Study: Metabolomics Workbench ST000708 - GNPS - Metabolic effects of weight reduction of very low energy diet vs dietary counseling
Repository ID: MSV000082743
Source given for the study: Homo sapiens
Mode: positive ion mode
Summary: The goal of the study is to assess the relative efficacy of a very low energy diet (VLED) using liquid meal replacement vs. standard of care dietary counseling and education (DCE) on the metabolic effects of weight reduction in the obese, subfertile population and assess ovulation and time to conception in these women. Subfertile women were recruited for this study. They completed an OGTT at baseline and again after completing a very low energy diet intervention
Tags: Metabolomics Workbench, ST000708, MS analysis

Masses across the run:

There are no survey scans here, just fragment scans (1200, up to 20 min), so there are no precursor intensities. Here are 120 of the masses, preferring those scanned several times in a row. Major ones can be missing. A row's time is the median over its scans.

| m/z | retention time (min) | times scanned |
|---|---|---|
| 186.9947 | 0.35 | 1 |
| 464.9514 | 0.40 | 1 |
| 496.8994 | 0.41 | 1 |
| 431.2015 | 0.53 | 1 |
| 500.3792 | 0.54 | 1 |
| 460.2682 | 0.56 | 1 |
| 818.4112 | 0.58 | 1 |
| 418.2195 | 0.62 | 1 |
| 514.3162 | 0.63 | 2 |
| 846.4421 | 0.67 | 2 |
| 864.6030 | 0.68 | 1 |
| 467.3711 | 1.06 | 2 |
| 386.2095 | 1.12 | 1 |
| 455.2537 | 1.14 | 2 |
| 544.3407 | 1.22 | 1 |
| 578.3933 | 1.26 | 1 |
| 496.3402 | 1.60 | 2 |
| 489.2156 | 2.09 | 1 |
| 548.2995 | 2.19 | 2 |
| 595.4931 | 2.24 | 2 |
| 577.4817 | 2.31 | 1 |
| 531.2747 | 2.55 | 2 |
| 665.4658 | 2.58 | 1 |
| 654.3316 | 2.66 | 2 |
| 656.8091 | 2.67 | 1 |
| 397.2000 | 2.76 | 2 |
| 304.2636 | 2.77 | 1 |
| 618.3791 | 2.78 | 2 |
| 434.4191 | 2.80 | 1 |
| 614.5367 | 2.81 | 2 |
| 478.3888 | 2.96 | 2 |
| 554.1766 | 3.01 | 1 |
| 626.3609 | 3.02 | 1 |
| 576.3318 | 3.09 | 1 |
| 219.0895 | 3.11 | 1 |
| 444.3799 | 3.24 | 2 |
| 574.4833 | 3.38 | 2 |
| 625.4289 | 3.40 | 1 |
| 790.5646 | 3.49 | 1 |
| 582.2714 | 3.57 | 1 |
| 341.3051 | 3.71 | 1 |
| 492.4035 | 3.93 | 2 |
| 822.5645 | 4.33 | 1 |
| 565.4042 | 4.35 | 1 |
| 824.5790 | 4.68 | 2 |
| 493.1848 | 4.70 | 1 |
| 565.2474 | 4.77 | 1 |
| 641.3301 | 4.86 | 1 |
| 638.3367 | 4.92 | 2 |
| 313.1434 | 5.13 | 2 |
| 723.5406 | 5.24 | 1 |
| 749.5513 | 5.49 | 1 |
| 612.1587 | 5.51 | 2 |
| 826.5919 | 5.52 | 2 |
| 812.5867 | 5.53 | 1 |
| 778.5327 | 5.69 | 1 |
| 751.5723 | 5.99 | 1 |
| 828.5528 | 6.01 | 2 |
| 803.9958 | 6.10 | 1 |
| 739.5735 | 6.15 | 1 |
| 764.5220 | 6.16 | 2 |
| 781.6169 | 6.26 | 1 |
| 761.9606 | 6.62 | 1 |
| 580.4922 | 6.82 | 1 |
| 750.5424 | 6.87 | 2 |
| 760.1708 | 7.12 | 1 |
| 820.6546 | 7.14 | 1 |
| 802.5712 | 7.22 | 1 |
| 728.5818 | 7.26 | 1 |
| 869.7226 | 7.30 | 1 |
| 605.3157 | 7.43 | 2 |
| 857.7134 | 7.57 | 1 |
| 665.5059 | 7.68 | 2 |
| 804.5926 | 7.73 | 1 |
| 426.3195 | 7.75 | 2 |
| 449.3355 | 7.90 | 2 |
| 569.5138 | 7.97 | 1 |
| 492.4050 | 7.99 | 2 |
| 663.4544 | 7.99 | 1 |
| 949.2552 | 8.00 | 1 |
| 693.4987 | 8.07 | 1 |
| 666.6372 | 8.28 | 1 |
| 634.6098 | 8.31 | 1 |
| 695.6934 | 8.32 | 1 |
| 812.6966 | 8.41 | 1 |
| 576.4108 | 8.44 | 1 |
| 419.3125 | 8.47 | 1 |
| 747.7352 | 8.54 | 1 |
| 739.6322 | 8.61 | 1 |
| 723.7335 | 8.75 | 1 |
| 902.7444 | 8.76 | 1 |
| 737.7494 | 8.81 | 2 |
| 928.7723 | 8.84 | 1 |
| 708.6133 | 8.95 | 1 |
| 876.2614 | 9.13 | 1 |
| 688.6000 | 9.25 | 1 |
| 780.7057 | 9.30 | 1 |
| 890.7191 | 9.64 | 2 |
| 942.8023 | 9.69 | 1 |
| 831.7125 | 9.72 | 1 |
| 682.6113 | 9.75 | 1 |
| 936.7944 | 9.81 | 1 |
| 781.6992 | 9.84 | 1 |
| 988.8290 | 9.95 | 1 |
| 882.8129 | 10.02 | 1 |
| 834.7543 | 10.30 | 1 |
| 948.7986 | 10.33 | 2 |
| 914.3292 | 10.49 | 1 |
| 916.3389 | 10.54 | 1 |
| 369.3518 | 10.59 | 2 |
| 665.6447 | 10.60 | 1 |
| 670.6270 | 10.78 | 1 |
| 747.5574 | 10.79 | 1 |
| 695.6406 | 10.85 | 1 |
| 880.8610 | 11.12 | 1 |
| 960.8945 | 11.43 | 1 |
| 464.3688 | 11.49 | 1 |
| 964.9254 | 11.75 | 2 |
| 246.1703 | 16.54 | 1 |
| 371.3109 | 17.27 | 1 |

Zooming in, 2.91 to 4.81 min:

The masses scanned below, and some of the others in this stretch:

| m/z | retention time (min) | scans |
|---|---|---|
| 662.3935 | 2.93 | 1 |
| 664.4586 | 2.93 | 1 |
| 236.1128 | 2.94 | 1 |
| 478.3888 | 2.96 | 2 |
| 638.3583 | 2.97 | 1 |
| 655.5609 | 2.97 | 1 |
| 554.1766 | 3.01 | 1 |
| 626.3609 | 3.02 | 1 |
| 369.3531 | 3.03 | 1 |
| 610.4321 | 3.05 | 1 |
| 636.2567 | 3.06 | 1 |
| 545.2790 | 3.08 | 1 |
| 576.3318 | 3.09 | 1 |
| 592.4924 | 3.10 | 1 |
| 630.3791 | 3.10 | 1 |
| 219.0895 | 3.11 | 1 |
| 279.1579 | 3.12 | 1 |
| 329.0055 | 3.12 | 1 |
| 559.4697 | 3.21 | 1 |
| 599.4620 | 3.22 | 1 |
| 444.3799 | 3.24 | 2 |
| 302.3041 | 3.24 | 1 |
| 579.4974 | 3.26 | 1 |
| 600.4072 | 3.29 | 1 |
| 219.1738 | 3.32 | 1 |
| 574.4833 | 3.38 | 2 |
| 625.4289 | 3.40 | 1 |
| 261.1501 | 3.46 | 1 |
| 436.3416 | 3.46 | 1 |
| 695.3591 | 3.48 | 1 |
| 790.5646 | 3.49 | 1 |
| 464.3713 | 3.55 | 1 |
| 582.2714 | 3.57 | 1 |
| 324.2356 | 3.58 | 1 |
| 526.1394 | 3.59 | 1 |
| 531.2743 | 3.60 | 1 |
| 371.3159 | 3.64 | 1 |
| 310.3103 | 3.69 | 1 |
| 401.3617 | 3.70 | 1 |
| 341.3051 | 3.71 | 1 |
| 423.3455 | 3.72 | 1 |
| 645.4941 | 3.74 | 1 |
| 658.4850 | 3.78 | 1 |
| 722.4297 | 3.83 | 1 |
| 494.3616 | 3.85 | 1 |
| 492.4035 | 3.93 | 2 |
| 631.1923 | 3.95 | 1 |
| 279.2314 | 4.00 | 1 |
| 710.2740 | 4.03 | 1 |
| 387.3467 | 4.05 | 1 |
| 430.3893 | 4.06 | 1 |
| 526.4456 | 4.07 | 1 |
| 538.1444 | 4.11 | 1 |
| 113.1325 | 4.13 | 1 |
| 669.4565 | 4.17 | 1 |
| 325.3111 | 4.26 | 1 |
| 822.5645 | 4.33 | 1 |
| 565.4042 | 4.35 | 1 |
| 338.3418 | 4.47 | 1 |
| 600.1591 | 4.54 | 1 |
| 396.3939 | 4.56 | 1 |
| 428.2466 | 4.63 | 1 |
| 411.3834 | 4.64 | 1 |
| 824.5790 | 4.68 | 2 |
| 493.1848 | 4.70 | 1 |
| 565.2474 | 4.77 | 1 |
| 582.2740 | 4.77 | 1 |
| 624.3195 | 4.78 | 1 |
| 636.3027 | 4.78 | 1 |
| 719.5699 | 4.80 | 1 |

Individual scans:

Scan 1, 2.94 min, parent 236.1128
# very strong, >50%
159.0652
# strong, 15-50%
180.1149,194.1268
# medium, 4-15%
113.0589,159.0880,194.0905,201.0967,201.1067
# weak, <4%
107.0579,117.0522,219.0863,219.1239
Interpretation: Tentative formulas, best first: C9H18NO6+, score 0.35.

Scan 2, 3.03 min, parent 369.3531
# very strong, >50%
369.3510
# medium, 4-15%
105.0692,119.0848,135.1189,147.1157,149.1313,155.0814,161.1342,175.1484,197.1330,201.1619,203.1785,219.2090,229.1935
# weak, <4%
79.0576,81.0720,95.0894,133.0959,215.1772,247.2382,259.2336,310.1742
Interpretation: Tentative composition C27H45+.

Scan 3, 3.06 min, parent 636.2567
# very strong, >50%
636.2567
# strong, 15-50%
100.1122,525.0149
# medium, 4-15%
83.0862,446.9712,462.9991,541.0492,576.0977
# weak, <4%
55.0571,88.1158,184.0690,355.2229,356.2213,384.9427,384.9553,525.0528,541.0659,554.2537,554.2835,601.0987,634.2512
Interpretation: Low-mass fragments fit 100.1122 C6H14N+, 83.0862 C6H11+.

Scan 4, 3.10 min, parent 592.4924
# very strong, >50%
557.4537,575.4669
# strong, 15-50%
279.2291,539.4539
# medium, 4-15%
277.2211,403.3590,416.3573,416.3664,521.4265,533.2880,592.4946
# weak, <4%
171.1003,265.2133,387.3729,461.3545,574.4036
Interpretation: Ion C36H66NO5+, likely [M+NH4]+ of C36H62O5; structure open. Confidence 0.89.

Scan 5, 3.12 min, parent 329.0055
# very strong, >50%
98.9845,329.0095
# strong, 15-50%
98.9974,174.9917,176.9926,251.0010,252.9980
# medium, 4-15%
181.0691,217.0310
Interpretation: Tentative composition C9H19Cl3O4P+. The selected precursor is its M+2 isotope peak.

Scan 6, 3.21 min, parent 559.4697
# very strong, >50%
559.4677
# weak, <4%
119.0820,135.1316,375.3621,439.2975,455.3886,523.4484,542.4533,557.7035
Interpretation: Tentative composition C34H64NaO4+.

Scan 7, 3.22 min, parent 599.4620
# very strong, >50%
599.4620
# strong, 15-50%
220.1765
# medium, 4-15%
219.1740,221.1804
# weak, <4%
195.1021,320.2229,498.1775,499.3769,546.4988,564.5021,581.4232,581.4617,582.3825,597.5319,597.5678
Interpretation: Tentative composition C36H64NaO5+. Another ion of the same compound would help confirm this.

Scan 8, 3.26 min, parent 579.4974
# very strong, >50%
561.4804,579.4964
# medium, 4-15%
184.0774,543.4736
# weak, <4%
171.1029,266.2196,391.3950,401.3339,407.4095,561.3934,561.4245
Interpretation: Tentative composition C36H67O5+. This scan alone may not settle the call.

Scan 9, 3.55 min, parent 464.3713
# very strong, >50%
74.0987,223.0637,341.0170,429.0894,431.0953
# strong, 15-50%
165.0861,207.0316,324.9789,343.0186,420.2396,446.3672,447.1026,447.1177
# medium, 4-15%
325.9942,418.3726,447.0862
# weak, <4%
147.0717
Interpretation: Tentative composition C28H50NO4+. This scan alone may not settle the call.

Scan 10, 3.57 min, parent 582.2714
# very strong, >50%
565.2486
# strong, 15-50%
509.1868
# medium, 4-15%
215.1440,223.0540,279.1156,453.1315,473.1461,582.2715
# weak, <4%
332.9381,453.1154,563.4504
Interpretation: Tentative composition C29H46NO7P2+. Confidence 0.59.

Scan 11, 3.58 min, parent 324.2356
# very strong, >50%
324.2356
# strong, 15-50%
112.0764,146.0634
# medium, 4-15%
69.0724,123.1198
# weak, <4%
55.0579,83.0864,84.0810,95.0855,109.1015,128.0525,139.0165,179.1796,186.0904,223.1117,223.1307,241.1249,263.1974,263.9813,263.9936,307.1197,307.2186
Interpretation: Tentative formulas, best first: C19H34NOS+, score 0.51. If right, neutral C19H33NOS, [M+H]+. Low-mass fragments fit 112.0764 C6H10NO+, 109.1015 C8H13+, 95.0855 C7H11+, 84.0810 C5H10N+, 83.0864 C6H11+.

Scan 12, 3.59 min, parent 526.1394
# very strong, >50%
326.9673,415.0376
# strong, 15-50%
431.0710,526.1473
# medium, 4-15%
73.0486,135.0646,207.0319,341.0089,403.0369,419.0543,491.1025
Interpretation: Reads as siloxane background ion. Confidence 0.95.

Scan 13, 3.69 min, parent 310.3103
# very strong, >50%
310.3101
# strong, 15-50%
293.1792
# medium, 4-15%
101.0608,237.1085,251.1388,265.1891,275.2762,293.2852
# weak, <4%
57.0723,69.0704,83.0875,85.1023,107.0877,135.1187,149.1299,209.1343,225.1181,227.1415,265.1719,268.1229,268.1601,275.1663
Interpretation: Tentative composition C20H40NO+.

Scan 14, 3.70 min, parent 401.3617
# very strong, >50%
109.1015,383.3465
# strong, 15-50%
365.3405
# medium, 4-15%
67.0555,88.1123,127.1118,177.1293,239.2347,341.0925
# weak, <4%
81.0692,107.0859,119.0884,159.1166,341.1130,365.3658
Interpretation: Losses from the precursor: 2 H2O to 365.3405. Low-mass fragments fit 109.1015 C8H13+, 88.1123 C5H14N+.

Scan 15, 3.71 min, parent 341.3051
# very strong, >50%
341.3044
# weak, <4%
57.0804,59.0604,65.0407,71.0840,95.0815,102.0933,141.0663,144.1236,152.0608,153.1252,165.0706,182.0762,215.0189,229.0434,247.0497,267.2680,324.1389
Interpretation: Composition C21H41O3+; not identified further.

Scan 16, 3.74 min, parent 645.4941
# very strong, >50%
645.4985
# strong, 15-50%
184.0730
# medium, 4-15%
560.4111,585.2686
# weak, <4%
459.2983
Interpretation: Ion C35H70N2O6P+, likely [M+H]+ of C35H69N2O6P; structure open. Confidence 0.82.

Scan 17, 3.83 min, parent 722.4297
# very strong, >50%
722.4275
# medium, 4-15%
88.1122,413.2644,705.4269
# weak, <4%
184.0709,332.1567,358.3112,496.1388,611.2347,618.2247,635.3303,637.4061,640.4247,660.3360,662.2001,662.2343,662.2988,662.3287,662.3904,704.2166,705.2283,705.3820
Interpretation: Tentative formulas, best first: C35H64NO14+, score 0.13. Low-mass fragments fit 88.1122 C5H14N+.

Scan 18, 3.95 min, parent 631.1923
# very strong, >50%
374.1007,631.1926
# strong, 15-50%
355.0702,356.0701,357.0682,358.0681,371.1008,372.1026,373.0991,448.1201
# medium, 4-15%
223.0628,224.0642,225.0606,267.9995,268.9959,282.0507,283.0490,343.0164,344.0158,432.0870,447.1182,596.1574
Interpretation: Losses from the precursor: H2O + NH3 to 596.1574.

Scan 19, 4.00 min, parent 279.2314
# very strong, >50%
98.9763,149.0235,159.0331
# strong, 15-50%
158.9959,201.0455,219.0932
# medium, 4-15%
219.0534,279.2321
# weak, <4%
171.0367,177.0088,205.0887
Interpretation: Tentative composition C18H31O2+. This spectrum alone may not be enough to confirm it. Much of the strong signal is not assigned to this ion.

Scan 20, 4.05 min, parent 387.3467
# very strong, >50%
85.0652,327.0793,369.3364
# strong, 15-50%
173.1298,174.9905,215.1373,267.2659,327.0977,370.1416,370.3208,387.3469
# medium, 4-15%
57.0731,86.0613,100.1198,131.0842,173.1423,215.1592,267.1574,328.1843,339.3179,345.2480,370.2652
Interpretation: Composition C23H47O4+; not identified further. This scan alone may not settle the call.

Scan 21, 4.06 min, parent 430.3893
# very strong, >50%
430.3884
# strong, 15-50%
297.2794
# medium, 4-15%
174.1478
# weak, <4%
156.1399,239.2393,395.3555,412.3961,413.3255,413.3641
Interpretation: Tentative formulas, best first: C25H52NO4+, score 0.77.

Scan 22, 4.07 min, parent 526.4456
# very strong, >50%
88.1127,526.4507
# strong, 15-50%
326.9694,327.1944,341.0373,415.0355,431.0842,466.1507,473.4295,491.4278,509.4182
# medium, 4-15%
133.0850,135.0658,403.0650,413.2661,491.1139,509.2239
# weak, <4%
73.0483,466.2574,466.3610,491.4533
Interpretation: Losses from the precursor: NH3 to 509.4182. Low-mass fragments fit 88.1127 C5H14N+.

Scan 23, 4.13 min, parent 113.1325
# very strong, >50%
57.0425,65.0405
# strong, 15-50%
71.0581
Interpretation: Tentative composition C8H17+.

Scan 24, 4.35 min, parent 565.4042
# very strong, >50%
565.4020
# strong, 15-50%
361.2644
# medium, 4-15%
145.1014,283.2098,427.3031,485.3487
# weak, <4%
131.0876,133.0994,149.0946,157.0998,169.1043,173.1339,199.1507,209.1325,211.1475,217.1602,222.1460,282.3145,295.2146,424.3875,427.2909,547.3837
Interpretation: Losses from the precursor: C2H8NO4P to 424.3875. Low-mass fragments fit 145.1014 C11H13+.

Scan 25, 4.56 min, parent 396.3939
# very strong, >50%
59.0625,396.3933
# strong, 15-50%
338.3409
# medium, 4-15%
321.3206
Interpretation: Tentative composition C24H50N3O+. Another ion of the same compound would help confirm this.

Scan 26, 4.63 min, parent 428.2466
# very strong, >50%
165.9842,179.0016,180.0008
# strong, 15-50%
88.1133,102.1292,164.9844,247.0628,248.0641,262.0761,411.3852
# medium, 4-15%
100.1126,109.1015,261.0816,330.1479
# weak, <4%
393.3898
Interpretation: Low-mass fragments fit 109.1015 C8H13+, 100.1126 C6H14N+.

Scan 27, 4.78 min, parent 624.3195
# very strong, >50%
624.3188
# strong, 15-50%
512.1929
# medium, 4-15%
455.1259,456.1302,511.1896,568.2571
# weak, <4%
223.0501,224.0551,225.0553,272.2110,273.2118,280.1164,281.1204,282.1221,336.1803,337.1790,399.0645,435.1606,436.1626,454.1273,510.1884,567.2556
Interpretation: Tentative formulas, best first: C32H50NO9S+, score 0.11. Losses from the precursor: C4H8 to 568.2571.

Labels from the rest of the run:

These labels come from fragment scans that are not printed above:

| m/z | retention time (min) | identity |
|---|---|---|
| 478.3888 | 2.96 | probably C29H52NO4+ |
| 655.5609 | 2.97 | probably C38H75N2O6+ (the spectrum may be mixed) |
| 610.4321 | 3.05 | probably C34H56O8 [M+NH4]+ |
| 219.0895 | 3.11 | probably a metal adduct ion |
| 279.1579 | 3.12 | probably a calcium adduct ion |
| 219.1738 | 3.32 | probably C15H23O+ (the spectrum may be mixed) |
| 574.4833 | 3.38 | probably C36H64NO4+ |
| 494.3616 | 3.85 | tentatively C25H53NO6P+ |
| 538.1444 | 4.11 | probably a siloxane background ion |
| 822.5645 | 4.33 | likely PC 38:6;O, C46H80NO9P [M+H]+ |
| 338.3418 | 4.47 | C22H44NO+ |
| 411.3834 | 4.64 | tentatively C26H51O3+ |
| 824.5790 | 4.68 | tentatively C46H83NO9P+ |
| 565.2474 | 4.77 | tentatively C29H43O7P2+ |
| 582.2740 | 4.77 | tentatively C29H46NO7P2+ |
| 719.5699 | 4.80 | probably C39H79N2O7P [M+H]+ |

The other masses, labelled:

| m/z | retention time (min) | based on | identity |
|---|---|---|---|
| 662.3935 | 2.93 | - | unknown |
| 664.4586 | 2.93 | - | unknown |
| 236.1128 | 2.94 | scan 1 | unknown |
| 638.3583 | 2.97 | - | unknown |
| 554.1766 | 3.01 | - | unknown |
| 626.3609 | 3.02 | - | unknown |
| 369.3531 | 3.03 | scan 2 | tentatively C27H45+ |
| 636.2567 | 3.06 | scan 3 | unknown |
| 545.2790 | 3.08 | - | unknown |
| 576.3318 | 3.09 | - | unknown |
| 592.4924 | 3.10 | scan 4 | probably C36H62O5 [M+NH4]+ |
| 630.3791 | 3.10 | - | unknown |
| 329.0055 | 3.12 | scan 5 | perhaps an isotope peak of C9H19Cl3O4P+ |
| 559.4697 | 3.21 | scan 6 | tentatively C34H64NaO4+ |
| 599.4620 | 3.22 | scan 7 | tentatively C36H64NaO5+ |
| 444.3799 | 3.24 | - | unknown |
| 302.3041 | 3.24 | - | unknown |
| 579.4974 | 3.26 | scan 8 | tentatively C36H67O5+ |
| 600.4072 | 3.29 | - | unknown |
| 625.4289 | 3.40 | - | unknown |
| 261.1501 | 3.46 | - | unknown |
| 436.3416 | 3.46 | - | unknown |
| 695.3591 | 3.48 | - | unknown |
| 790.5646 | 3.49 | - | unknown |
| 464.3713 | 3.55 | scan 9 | tentatively C28H50NO4+ |
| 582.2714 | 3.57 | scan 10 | tentatively C29H46NO7P2+ |
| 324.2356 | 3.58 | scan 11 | unknown |
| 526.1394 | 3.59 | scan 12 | probably a siloxane background ion |
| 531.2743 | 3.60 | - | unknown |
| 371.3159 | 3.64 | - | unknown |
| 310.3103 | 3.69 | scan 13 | tentatively C20H40NO+ |
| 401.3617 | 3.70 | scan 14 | unknown |
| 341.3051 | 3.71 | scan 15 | probably C21H41O3+ |
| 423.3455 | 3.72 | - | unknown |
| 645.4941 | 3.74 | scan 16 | probably C35H69N2O6P [M+H]+ |
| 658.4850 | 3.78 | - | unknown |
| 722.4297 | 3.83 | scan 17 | unknown |
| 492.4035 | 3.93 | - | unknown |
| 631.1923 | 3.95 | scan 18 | unknown |
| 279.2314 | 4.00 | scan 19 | tentatively C18H31O2+ (the spectrum may be mixed) |
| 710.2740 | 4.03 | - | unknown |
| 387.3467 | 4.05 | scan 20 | probably C23H47O4+ |
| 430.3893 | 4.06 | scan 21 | unknown |
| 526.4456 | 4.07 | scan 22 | unknown |
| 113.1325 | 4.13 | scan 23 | tentatively C8H17+ |
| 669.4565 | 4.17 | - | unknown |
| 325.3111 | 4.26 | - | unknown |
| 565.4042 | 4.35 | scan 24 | unknown |
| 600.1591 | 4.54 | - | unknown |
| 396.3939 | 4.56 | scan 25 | tentatively C24H50N3O+ |
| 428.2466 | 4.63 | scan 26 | unknown |
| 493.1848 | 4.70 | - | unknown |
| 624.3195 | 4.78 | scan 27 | unknown |
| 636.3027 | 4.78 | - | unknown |